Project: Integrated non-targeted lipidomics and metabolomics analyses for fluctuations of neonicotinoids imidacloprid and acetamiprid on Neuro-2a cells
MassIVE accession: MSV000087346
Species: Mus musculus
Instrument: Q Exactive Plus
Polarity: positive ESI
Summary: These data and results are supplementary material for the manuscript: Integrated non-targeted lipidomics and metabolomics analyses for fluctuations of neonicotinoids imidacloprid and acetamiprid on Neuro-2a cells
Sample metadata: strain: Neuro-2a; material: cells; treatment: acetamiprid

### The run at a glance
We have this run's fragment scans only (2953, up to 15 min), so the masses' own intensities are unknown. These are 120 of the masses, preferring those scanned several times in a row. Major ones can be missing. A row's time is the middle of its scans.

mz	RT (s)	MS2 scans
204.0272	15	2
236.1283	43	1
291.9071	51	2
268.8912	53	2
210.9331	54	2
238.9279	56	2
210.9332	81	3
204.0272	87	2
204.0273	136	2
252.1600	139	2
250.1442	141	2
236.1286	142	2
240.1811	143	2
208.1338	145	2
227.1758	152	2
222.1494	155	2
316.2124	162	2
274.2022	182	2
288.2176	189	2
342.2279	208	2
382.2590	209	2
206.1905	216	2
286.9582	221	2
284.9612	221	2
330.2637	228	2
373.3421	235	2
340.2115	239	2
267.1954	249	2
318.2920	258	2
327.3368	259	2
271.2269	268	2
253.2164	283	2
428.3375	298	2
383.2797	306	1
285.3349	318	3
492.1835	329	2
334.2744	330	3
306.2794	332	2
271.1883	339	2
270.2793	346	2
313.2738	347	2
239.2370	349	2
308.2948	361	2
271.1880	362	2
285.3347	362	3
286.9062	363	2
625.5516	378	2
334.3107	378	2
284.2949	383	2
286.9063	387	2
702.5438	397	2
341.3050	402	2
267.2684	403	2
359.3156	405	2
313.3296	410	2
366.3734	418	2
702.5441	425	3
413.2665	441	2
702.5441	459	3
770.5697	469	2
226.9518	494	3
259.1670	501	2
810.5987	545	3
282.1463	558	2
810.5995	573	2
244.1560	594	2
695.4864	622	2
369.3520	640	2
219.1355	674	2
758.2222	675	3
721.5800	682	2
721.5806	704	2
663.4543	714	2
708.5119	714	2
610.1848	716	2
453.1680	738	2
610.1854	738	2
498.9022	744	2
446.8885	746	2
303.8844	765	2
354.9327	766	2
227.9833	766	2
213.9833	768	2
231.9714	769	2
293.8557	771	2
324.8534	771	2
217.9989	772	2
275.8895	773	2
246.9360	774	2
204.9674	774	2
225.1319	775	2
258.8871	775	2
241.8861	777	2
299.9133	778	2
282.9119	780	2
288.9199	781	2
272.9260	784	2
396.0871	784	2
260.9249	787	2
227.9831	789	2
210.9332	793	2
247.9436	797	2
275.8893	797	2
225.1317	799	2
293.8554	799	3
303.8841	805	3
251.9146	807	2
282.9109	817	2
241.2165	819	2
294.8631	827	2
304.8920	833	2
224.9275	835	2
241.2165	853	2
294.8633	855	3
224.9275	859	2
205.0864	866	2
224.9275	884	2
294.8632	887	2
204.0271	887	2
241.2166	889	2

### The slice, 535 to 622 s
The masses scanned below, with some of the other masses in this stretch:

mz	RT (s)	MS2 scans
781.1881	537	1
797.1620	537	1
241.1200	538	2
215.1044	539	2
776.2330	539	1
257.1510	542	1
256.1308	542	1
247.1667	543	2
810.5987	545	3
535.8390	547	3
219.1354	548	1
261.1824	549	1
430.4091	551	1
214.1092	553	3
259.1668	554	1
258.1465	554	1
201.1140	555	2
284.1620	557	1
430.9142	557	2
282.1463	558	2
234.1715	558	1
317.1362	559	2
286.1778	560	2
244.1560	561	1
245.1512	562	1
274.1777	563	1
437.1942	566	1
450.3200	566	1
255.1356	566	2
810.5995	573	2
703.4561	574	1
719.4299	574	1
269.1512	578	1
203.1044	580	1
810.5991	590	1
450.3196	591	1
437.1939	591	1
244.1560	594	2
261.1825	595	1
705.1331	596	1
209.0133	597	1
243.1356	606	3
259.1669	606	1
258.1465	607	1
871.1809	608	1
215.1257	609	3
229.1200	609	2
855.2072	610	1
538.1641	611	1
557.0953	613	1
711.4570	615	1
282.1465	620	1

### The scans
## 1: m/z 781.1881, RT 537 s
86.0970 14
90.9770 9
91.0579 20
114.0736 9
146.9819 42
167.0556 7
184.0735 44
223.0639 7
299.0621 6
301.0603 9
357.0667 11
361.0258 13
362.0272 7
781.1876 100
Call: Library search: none. No formula scored well. By mass alone: 86.0970 C5H12N+.

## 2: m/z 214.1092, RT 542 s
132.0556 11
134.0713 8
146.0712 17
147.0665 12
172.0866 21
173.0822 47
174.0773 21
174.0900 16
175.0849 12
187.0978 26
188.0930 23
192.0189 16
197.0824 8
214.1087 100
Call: Best ion formula, uncertain: C11H12N5+. The call may need more than this one scan.
Peak formulas, by exact mass: 214.1087: precursor; 197.0824: C11H9N4+ loss of NH3; 188.0930: C9H10N5+ loss of C2H2; 187.0978: C10H11N4+ loss of HCN; 174.0900: C9H10N4+•; 174.0773: C8H8N5+ loss of C3H4; 173.0822: C9H9N4+ loss of C2H3N; 172.0866: C10H10N3+ loss of CH2N2; 147.0665: C7H7N4+ loss of C4H5N; 146.0712: C8H8N3+ loss of C3H4N2; 134.0713: C7H8N3+ loss of C4H4N2; 132.0556: C7H6N3+ loss of C4H6N2

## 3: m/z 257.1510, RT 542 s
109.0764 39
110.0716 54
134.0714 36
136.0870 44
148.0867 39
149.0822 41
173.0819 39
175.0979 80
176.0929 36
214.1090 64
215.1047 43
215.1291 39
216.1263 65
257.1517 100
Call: Best ion formula, uncertain: C13H17N6+. This ion alone may not settle the call.
Peak formulas, by exact mass: 257.1517: precursor; 216.1263: C11H14N5+ loss of C2H3N; 215.1291: C12H15N4+ loss of CH2N2; 215.1047: C10H11N6+ loss of C3H6; 214.1090: C11H12N5+ loss of C2H5N; 176.0929: C8H10N5+ loss of C5H7N; 175.0979: C9H11N4+ loss of C4H6N2; 173.0819: C9H9N4+ loss of C4H8N2; 149.0822: C7H9N4+; 148.0867: C8H10N3+; 136.0870: C7H10N3+; 134.0714: C7H8N3+; 110.0716: C5H8N3+; 109.0764: C6H9N2+

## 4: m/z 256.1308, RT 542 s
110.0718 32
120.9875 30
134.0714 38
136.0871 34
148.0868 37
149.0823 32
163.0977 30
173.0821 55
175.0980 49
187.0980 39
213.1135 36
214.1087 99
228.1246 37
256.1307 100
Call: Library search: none. No formula scored well. By mass alone: 148.0868 C8H10N3+, 136.0871 C7H10N3+, 134.0714 C7H8N3+.

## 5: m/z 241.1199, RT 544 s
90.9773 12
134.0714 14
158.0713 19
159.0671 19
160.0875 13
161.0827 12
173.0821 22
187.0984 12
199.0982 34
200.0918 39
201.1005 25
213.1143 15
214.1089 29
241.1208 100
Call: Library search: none. No formula scored well. Mass differences fit HCN to 214.1089. By mass alone: 160.0875 C9H10N3+, 158.0713 C9H8N3+, 134.0714 C7H8N3+.

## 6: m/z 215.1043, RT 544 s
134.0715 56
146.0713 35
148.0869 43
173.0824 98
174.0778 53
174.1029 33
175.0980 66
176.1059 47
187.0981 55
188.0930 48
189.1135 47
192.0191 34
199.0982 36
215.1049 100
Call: Best ion formula, uncertain: C10H11N6+. The call may need more than this one scan.
Peak formulas, by exact mass: 215.1049: precursor; 188.0930: C9H10N5+ loss of HCN; 175.0980: C9H11N4+ loss of CN2; 174.0778: C8H8N5+ loss of C2H3N; 173.0824: C9H9N4+ loss of CH2N2; 148.0869: C8H10N3+ loss of C2HN3; 146.0713: C8H8N3+ loss of C2H3N3; 134.0715: C7H8N3+ loss of C3H3N3

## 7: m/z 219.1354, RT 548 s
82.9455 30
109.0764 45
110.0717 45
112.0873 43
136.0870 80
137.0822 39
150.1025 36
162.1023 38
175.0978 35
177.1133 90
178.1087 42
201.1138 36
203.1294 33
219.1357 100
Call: Best ion formula, uncertain: C10H15N6+. This ion alone may not settle the call.
Peak formulas, by exact mass: 219.1357: precursor; 178.1087: C8H12N5+ loss of C2H3N; 175.0978: C9H11N4+ loss of CH4N2; 162.1023: C9H12N3+ loss of CH3N3; 150.1025: C8H12N3+ loss of C2H3N3; 137.0822: C6H9N4+ loss of C4H6N2; 136.0870: C7H10N3+ loss of C3H5N3; 112.0873: C5H10N3+; 110.0717: C5H8N3+; 109.0764: C6H9N2+

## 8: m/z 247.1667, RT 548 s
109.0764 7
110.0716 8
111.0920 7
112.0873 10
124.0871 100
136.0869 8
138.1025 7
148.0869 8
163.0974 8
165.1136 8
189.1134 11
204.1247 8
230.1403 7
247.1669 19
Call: Best ion formula, uncertain: C12H19N6+.
Peak formulas, by exact mass: 247.1669: precursor; 230.1403: C12H16N5+ loss of NH3; 204.1247: C10H14N5+ loss of C2H5N; 189.1134: C10H13N4+ loss of C2H6N2; 165.1136: C8H13N4+ loss of C4H6N2; 148.0869: C8H10N3+ loss of C4H9N3; 138.1025: C7H12N3+; 136.0869: C7H10N3+; 124.0871: C6H10N3+; 112.0873: C5H10N3+; 111.0920: C6H11N2+; 110.0716: C5H8N3+; 109.0764: C6H9N2+

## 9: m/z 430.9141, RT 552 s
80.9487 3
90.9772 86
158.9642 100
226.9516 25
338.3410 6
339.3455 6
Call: Reads as salt cluster ion.

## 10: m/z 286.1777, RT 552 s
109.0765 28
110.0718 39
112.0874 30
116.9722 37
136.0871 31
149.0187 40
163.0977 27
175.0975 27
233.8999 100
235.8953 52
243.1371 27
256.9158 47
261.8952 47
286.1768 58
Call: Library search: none. No formula scored well. By mass alone: 136.0871 C7H10N3+, 112.0874 C5H10N3+, 109.0765 C6H9N2+.

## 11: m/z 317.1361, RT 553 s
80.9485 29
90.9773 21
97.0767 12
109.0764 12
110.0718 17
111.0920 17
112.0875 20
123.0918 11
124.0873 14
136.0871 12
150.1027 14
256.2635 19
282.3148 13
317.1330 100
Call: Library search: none. No formula scored well. By mass alone: 150.1027 C8H12N3+, 136.0871 C7H10N3+, 124.0873 C6H10N3+, 123.0918 C7H11N2+, 111.0920 C6H11N2+, 109.0764 C6H9N2+, 97.0767 C5H9N2+.

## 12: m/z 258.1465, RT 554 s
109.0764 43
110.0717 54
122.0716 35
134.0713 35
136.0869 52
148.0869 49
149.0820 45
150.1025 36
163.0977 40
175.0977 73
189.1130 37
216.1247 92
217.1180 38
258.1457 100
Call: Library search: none. Formula candidates: C12H16N7+, score 0.29. By mass alone: 150.1025 C8H12N3+, 136.0869 C7H10N3+, 122.0716 C6H8N3+, 110.0717 C5H8N3+, 109.0764 C6H9N2+.

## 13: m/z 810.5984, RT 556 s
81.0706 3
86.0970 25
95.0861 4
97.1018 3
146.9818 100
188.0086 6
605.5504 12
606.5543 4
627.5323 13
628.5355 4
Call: Best ion formula, uncertain: C46H85NO8P+. A better scan would help confirm this. Some main peaks are unassigned, so the spectrum may be mixed.

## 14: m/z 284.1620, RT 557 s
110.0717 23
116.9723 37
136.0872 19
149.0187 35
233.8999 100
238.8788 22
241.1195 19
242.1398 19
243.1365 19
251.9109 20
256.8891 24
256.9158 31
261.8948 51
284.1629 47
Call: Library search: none. No formula scored well. By mass alone: 136.0872 C7H10N3+, 110.0717 C5H8N3+.

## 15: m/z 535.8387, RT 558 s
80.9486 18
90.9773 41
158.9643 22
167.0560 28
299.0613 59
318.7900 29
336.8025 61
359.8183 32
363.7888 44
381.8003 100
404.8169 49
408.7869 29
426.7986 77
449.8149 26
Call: Reads as inorganic or metal-containing ion.

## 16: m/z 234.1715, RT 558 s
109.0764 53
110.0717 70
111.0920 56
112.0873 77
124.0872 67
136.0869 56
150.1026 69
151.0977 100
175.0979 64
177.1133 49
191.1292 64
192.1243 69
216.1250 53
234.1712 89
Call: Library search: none. Formula candidates: C12H20N5+, score 0.66. Under C12H20N5+: assigned product ions: 192.1243 C9H14N5+, 191.1292 C10H15N4+, 175.0979 C9H11N4+, 151.0977 C7H11N4+, 150.1026 C8H12N3+, 136.0869 C7H10N3+, 124.0872 C6H10N3+, 112.0873 C5H10N3+, 111.0920 C6H11N2+, 110.0717 C5H8N3+, 109.0764 C6H9N2+. Mass differences fit C3H6 to 192.1243, C3H9N to 175.0979.

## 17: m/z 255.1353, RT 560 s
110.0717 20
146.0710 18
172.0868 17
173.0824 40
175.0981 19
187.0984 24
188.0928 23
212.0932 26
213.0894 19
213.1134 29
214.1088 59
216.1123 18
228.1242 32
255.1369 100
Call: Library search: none. Formula candidates: C13H15N6+, score 0.79; C12H19N2O4+, score 0.18. If right, neutral C13H14N6, [M+H]+. Under C13H15N6+: assigned ions: 228.1242 C12H14N5+, 214.1088 C11H12N5+, 213.1134 C12H13N4+, 213.0894 C10H9N6+, 212.0932 C11H10N5+, 188.0928 C9H10N5+, 187.0984 C10H11N4+, 175.0981 C9H11N4+, 173.0824 C9H9N4+, 172.0868 C10H10N3+, 146.0710 C8H8N3+, 110.0717 C5H8N3+. Mass differences fit HCN to 228.1242, C3H6 to 213.0894.

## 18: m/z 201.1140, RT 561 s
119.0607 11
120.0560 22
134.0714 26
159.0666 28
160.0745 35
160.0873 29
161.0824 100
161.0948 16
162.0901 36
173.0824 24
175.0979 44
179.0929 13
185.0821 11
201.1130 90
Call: Best ion formula, uncertain: C11H13N4+. The call may need more than this one scan.
Peak formulas, by exact mass: 201.1130: precursor; 185.0821: C10H9N4+ loss of CH4; 175.0979: C9H11N4+ loss of C2H2; 173.0824: C9H9N4+ loss of C2H4; 162.0901: C8H10N4+•; 161.0948: C9H11N3+•; 161.0824: C8H9N4+ loss of C3H4; 160.0873: C9H10N3+ loss of C2H3N; 160.0745: C8H8N4+•; 159.0666: C8H7N4+ loss of C3H6; 134.0714: C7H8N3+ loss of C4H5N; 120.0560: C6H6N3+ loss of C5H7N; 119.0607: C7H7N2+ loss of C4H6N2

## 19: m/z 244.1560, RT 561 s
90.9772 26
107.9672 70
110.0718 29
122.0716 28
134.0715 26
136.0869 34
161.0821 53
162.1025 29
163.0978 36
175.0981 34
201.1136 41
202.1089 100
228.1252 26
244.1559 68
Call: Best ion formula, uncertain: C12H22NO4+. The call may need more than this one scan.

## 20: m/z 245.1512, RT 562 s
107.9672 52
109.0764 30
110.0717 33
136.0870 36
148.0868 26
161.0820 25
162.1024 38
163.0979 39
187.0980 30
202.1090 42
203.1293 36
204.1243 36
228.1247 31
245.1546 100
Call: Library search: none. No formula scored well. Mass differences fit NH3 to 228.1247. By mass alone: 162.1024 C9H12N3+, 148.0868 C8H10N3+, 136.0870 C7H10N3+, 110.0717 C5H8N3+, 109.0764 C6H9N2+.

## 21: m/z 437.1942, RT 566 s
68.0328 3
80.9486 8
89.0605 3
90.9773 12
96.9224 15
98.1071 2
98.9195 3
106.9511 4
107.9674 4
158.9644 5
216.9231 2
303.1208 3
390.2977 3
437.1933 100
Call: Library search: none. No formula scored well. By mass alone: 89.0605 C4H9O2+.

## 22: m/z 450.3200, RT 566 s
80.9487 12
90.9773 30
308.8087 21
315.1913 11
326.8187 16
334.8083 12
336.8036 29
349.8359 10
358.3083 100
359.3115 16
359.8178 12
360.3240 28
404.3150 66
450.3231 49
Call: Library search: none. No formula scored well. Mass differences fit CH2O2 to 404.3150.

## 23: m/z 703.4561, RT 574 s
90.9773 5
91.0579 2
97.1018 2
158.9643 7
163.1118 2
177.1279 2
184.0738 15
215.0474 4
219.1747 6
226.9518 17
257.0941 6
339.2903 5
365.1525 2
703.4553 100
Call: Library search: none. No formula scored well. By mass alone: 97.1018 C7H13+.

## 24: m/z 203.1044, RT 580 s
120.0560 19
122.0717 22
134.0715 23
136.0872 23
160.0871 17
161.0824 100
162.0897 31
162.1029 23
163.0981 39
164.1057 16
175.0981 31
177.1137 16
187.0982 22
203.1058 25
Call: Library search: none. No formula scored well. By mass alone: 162.1029 C9H12N3+, 160.0871 C9H10N3+, 136.0872 C7H10N3+, 134.0715 C7H8N3+, 122.0717 C6H8N3+, 120.0560 C6H6N3+.

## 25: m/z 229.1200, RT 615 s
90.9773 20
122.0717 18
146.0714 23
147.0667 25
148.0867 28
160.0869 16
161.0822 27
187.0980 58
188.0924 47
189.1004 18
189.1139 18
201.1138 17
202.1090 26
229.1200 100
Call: Best ion formula, uncertain: C11H13N6+. The call may need more than this one scan.
Peak formulas, by exact mass: 229.1200: precursor; 202.1090: C10H12N5+ loss of HCN; 189.1139: C10H13N4+ loss of CN2; 187.0980: C10H11N4+ loss of CH2N2; 161.0822: C8H9N4+ loss of C3H4N2; 160.0869: C9H10N3+ loss of C2H3N3; 148.0867: C8H10N3+ loss of C3H3N3; 147.0667: C7H7N4+ loss of C4H6N2; 146.0714: C8H8N3+ loss of C3H5N3; 122.0717: C6H8N3+

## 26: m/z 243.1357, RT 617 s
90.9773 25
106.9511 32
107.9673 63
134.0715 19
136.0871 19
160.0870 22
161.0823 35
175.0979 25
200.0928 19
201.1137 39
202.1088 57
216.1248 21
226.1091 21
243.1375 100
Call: Best ion formula, uncertain: C12H15N6+. This ion alone may not settle the call.
Peak formulas, by exact mass: 243.1375: precursor; 226.1091: C12H12N5+ loss of NH3; 216.1248: C11H14N5+ loss of HCN; 202.1088: C10H12N5+ loss of C2H3N; 201.1137: C11H13N4+ loss of CH2N2; 175.0979: C9H11N4+ loss of C3H4N2; 161.0823: C8H9N4+ loss of C4H6N2; 160.0870: C9H10N3+ loss of C3H5N3; 136.0871: C7H10N3+; 134.0715: C7H8N3+

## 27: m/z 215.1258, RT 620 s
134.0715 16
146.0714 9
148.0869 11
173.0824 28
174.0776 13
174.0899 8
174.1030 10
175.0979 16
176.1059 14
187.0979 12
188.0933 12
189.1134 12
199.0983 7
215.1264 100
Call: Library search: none. No formula scored well. By mass alone: 148.0869 C8H10N3+, 134.0715 C7H8N3+.

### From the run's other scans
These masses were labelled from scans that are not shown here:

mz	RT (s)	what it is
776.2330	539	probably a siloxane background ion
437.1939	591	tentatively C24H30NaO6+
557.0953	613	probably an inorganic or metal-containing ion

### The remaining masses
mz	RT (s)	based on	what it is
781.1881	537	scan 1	unassigned
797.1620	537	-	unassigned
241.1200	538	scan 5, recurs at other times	unassigned (perhaps background, or a peak's tail)
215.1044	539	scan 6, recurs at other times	tentatively C10H11N6+ (perhaps background, or a peak's tail)
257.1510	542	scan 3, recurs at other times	tentatively C13H17N6+ (perhaps background, or a peak's tail)
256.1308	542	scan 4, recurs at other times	unassigned (perhaps background, or a peak's tail)
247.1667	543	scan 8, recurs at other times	tentatively C12H19N6+ (perhaps background, or a peak's tail)
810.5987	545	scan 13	tentatively C46H85NO8P+ (the spectrum may be mixed)
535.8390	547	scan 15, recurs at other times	probably an inorganic or metal-containing ion (perhaps background, or a peak's tail)
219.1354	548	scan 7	tentatively C10H15N6+
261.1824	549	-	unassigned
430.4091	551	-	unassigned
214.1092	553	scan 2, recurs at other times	tentatively C11H12N5+ (perhaps background, or a peak's tail)
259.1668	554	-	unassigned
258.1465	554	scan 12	unassigned
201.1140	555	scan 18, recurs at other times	tentatively C11H13N4+ (perhaps background, or a peak's tail)
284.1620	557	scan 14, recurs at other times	unassigned (perhaps background, or a peak's tail)
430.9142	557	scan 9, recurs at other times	probably a salt cluster ion (perhaps background, or a peak's tail)
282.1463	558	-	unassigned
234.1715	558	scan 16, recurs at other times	unassigned (perhaps background, or a peak's tail)
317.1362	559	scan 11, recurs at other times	unassigned (perhaps background, or a peak's tail)
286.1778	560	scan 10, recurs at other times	unassigned (perhaps background, or a peak's tail)
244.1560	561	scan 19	tentatively C12H22NO4+
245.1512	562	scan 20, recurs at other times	unassigned (perhaps background, or a peak's tail)
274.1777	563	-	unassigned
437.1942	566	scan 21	unassigned
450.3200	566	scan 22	unassigned
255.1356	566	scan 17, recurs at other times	unassigned (perhaps background, or a peak's tail)
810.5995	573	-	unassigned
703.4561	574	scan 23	unassigned
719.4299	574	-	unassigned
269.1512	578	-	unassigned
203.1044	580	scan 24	unassigned
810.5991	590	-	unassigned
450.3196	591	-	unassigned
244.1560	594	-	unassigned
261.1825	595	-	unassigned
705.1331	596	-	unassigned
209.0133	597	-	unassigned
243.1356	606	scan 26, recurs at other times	tentatively C12H15N6+ (perhaps background, or a peak's tail)
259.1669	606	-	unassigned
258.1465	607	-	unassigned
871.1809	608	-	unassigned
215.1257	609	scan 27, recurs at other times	unassigned (perhaps background, or a peak's tail)
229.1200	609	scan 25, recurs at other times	tentatively C11H13N6+ (perhaps background, or a peak's tail)
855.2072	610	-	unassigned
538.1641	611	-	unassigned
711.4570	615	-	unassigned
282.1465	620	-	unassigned